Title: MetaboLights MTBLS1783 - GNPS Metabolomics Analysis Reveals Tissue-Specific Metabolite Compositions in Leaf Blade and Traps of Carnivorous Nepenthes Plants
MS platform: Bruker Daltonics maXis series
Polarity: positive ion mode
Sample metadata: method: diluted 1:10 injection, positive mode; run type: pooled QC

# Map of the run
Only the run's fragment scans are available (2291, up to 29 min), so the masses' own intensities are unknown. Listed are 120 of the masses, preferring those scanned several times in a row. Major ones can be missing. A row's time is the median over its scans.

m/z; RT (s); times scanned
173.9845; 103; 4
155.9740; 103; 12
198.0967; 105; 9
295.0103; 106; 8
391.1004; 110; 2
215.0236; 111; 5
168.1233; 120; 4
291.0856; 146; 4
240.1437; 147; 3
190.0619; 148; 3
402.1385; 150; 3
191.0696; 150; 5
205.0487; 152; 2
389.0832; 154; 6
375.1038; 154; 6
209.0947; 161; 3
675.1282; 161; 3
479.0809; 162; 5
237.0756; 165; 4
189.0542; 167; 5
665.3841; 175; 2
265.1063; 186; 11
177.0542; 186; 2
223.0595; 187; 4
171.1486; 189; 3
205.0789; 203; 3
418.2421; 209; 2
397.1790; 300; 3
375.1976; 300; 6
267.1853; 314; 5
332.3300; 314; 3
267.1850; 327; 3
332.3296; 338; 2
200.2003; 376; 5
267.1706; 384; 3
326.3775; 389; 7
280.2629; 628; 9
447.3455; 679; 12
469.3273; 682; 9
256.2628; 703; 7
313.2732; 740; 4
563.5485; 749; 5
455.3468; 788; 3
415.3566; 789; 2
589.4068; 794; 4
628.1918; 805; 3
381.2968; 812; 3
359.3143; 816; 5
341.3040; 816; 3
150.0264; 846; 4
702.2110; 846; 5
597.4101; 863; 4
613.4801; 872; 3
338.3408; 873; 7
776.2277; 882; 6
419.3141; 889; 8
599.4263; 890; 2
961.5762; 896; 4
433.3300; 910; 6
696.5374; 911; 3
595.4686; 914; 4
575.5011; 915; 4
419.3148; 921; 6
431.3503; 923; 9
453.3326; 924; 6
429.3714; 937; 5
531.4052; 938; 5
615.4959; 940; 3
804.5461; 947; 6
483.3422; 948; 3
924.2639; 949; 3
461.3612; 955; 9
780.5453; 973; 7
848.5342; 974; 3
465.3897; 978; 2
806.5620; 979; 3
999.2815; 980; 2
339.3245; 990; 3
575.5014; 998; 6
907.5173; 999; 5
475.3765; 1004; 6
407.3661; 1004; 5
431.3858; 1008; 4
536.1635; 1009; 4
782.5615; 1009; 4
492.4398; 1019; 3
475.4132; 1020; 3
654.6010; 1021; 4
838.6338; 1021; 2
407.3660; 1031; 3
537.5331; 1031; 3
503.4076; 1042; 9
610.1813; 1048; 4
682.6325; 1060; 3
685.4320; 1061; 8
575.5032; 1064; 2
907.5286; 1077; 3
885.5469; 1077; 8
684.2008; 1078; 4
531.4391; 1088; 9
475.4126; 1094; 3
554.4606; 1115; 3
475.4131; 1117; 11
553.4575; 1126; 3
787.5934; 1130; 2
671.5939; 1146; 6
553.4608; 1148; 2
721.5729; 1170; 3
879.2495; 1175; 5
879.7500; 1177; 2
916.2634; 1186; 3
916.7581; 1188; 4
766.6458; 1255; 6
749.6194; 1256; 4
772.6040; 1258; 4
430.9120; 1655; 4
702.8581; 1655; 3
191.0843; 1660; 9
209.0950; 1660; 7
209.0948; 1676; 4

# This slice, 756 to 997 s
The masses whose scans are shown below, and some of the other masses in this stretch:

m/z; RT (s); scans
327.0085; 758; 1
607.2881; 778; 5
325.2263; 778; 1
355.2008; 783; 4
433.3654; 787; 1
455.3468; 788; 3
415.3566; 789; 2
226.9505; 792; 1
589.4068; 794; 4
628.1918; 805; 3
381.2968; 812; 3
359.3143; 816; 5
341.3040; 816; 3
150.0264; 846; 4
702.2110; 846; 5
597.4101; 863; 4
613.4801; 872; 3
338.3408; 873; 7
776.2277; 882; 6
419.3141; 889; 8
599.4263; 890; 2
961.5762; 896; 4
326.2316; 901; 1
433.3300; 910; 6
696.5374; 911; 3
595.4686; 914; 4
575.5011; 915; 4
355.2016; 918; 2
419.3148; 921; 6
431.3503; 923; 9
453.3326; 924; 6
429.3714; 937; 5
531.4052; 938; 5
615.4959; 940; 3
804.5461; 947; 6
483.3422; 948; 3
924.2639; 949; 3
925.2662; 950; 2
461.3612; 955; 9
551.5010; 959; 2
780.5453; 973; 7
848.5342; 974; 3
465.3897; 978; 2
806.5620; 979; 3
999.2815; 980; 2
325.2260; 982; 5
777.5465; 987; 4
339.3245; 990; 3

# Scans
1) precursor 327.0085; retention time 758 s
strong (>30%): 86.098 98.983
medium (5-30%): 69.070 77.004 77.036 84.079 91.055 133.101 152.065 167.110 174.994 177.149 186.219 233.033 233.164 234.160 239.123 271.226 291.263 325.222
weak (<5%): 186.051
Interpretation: Fragments with one fitting formula: 91.055 C7H7+, 69.070 C5H9+.

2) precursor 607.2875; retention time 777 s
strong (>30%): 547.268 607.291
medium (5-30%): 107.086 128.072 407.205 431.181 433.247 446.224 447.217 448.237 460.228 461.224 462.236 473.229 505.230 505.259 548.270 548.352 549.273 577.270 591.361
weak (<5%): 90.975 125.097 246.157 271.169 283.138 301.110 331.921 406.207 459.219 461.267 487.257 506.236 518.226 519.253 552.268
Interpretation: Tentative composition C36H39N4O5+. A better scan would help confirm this. (p = 0.79).
Fragment ions:
- 607.291 precursor
- 547.268 C34H35N4O3+ loss of C2H4O2
- 505.259 C32H33N4O2+
- 473.229 C28H31N3O4+•
- 461.224 C31H29N2O2+
- 460.228 C32H30NO2+
- 459.219 C30H27N4O+
- 448.237 C30H30N3O+
- 433.247 C27H33N2O3+
- 431.181 C34H23+
- 271.169 C18H23O2+
- 107.086 C8H11+

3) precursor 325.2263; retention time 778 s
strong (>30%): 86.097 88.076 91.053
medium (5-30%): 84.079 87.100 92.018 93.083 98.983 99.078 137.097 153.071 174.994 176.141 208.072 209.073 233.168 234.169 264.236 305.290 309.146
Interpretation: [M]+ of C21H29N2O, probably Denatonium, CC[N+](CC)(CC(=O)Nc1c(C)cccc1C)Cc1ccccc1. A better scan would help confirm this. (p = 0.80).
Possible structures for C21H29N2O [M]+ (probability):
- Denatonium, CC[N+](CC)(CC(=O)Nc1c(C)cccc1C)Cc1ccccc1 0.80
- other 0.20
Fragment ions:
- 137.097 C9H13O+
- 91.053 C7H7+ benzyl/tropylium
- 88.076 C4H10NO+
- 86.097 C5H12N+

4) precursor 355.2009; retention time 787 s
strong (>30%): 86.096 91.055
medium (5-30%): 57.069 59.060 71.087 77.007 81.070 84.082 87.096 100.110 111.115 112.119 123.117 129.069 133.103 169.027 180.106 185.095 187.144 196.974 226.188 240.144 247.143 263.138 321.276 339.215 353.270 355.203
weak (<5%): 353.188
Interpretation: Tentative composition C21H27N2O3+. (p = 0.81).
Fragment ions:
- 355.203 precursor
- 263.138 C14H19N2O3+ loss of C7H8
- 187.144 C9H19N2O2+
- 123.117 C9H15+
- 91.055 C7H7+
- 86.096 C5H12N+
- 81.070 C6H9+
- 59.060 C2H7N2+
- 57.069 C4H9+

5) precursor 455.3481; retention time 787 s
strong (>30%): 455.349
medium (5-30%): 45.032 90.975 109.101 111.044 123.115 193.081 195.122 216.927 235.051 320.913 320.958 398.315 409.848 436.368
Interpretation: Tentative composition C28H48NaO3+. This ion alone may not settle the call.

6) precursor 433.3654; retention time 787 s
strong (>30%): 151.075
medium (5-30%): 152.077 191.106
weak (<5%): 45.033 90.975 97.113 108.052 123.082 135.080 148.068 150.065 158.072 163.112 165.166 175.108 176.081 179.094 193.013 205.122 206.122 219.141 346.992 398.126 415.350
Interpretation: Tentative composition C28H49O3+. A better scan would help confirm this. (p = 0.77).
Possible structures for C28H48O3 [M+H]+ (probability):
- 13'-Hydroxy-gamma-tocopherol, Cc1c(O)cc2c(c1C)OC(C)(CCCC(C)CCCC(C)CCCC(C)CO)CC2 0.15
- other 0.85
Fragment ions:
- 191.106 C12H15O2+
- 151.075 C9H11O2+

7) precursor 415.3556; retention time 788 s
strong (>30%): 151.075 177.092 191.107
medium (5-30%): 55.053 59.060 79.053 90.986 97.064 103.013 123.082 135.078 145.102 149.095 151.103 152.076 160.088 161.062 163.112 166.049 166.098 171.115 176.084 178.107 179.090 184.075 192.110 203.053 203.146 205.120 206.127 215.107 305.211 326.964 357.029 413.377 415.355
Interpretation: Tentative composition C28H47O2+. (p = 0.86).
Possible structures for C28H46O2 [M+H]+ (probability):
- CC(C)=CCCC(C)CCCC(C)CCCC1(C)CCc2cc(O)c(C)c(C)c2O1 0.10
- CC(=CCCC1(C)CCc2cc(O)c(C)c(C)c2O1)CCCC(C)CCCC(C)C 0.09
- CC(=CCCC(C)CCCC1(C)CCc2cc(O)c(C)c(C)c2O1)CCCC(C)C 0.09
- CC(C)=CCCC(C)CCCC(C)CCCC1(C)CCc2c(C)c(O)cc(C)c2O1 0.06
- CC(=CCC1=CC(=O)C(C)=C(C)C1=O)CCCC(C)CCCC(C)CCCC(C)C 0.06
- other 0.60
Fragment ions:
- 415.355 precursor
- 191.107 C12H15O2+
- 177.092 C11H13O2+
- 176.084 C11H12O2+•
- 163.112 C11H15O+
- 151.075 C9H11O2+
- 145.102 C11H13+

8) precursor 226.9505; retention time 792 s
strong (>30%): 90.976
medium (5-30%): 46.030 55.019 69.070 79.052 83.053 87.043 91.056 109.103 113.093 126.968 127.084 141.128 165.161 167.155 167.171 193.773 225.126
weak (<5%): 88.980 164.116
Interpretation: Unassigned.

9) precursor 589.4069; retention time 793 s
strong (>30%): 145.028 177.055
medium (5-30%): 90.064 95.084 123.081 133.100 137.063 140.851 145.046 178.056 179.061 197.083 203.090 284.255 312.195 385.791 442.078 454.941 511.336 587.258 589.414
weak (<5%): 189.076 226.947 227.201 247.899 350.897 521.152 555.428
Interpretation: Tentative composition C35H57O7+. (p = 0.59).
Fragment ions:
- 589.414 precursor
- 227.201 C14H27O2+
- 189.076 C8H13O5+
- 177.055 C10H9O3+
- 145.028 C9H5O2+
- 133.100 C10H13+
- 123.081 C8H11O+

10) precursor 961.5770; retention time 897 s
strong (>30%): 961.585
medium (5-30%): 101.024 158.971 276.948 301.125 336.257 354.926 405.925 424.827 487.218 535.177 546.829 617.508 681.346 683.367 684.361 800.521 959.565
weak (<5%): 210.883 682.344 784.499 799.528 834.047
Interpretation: Precursor loses C6H10O5 to 799.528. Fragments with one fitting formula: 101.024 C4H5O3+.

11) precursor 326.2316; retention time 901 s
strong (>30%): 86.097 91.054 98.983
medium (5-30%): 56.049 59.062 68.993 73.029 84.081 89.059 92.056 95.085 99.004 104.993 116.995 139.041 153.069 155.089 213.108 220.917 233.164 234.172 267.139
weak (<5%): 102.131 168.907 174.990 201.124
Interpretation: Tentative composition C18H32NO4+.

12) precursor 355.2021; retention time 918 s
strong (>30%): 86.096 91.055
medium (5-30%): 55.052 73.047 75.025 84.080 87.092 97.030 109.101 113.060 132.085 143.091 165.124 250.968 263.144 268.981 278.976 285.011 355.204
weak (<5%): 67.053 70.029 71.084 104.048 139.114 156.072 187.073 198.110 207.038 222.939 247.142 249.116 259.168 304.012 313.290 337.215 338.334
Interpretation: Tentative composition C21H27N2O3+. A better scan would help confirm this. (p = 0.76).
Fragment ions:
- 355.204 precursor
- 263.144 C19H19O+ loss of C2H8N2O2
- 165.124 C6H17N2O3+
- 113.060 C6H9O2+
- 109.101 C8H13+
- 91.055 C7H7+
- 87.092 C4H11N2+
- 86.096 C5H12N+
- 84.080 C5H10N+

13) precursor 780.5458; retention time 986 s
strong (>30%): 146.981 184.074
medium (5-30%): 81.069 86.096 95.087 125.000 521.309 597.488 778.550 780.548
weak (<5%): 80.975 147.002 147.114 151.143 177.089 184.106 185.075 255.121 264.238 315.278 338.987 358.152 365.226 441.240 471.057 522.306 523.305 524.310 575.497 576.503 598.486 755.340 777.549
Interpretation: Probably PC 36:5, C44H78NO8P, as [M+H]+. (p = 0.78).
Fragment ions:
- 780.548 precursor
- 597.488 C39H65O4+
- 184.074 C5H15NO4P+
- 125.000 C2H6O4P+
- 86.096 C5H12N+

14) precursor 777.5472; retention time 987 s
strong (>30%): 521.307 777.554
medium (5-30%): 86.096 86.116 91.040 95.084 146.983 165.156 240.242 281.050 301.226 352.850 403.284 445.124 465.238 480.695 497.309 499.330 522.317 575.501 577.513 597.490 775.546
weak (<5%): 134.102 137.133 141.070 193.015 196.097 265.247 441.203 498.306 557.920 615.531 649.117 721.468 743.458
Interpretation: Fragments with one fitting formula: 141.070 C11H9+, 137.133 C10H17+, 86.096 C5H12N+. Possible markers: 86.096 (leucine or isoleucine immonium).

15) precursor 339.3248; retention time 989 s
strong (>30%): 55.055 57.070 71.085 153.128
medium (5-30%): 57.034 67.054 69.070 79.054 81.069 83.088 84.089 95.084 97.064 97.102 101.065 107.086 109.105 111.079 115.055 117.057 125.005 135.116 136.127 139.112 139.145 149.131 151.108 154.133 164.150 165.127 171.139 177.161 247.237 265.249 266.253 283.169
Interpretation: Composition C22H43O2+; not identified further.

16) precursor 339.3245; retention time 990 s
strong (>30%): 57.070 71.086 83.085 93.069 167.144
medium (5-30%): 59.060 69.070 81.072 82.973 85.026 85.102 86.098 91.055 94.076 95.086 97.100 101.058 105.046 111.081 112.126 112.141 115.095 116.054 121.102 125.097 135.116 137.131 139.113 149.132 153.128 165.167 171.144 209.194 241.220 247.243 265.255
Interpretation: Fragments with one fitting formula: 153.128 C10H17O+, 125.097 C8H13O+, 111.081 C7H11O+, 83.085 C6H11+, 71.086 C5H11+, 69.070 C5H9+, 57.070 C4H9+.

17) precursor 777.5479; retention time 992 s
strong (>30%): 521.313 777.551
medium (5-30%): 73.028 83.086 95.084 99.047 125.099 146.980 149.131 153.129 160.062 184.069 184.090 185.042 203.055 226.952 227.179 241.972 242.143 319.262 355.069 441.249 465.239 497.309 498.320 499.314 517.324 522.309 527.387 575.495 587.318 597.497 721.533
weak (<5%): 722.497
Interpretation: Fragments with one fitting formula: 160.062 C7H6N5+, 83.086 C6H11+, 73.028 C3H5O2+.

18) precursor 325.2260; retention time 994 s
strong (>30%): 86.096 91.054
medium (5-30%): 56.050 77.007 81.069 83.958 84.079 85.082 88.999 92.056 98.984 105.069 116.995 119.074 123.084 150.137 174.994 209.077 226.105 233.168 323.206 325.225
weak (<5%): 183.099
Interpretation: Composition C21H29N2O+; not identified further. A better scan would help confirm this. (p = 0.96).
Fragment ions:
- 325.225 precursor
- 105.069 C8H9+
- 91.054 C7H7+
- 86.096 C5H12N+
- 56.050 C3H6N+

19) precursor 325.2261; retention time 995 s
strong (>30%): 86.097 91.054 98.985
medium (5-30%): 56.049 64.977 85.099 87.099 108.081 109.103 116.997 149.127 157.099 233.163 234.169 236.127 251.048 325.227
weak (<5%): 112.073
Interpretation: Composition C21H29N2O+; not identified further. A better scan would help confirm this. (p = 0.96).
Fragment ions:
- 325.227 precursor
- 108.081 C7H10N+
- 91.054 C7H7+
- 86.097 C5H12N+
- 56.049 C3H6N+

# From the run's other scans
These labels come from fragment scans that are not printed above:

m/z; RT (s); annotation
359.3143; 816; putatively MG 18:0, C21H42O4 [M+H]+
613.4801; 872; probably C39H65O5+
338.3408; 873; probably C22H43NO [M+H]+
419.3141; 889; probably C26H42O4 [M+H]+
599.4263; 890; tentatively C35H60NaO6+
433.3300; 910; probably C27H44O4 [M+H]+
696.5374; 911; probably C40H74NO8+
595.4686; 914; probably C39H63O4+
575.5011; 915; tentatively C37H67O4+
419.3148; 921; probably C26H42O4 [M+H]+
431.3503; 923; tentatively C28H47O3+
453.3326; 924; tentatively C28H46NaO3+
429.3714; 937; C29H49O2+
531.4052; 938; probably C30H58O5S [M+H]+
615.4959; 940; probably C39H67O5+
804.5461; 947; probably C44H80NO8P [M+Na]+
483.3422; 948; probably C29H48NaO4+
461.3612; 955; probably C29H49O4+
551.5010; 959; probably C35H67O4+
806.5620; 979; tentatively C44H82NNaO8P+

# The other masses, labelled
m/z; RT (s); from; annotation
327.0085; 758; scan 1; unknown
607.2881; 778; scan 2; tentatively C36H39N4O5+
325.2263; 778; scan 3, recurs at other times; likely Denatonium, C21H29N2O [M]+, usually a lab contaminant (perhaps background, or a peak's tail)
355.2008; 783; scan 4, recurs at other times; tentatively C21H27N2O3+ (perhaps background, or a peak's tail)
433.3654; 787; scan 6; tentatively C28H49O3+
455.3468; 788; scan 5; tentatively C28H48NaO3+
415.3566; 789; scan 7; tentatively C28H47O2+
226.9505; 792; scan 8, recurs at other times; unknown (perhaps background, or a peak's tail)
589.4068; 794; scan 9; tentatively C35H57O7+
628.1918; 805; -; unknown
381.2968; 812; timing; probably [M+Na]+ of the molecule that gives 359.3143 (putatively MG 18:0)
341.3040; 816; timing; probably [M+H-H2O]+ of the molecule that gives 359.3143 (putatively MG 18:0)
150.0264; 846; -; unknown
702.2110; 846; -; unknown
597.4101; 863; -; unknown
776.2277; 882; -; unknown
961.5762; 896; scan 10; unknown
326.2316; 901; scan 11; tentatively C18H32NO4+
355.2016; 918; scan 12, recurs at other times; tentatively C21H27N2O3+ (perhaps background, or a peak's tail)
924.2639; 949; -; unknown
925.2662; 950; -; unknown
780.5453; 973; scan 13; likely PC 36:5, C44H78NO8P [M+H]+
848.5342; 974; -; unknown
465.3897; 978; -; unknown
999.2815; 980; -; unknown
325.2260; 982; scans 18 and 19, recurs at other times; probably C21H29N2O+ (perhaps background, or a peak's tail)
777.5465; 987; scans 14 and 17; unknown
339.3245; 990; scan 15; probably C22H43O2+

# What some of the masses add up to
- At 816 s, 3 masses probably come from one molecule, putatively MG 18:0 (C21H42O4): 359.3143 [M+H]+, 381.2968 [M+Na]+ and 341.3040 [M+H-H2O]+.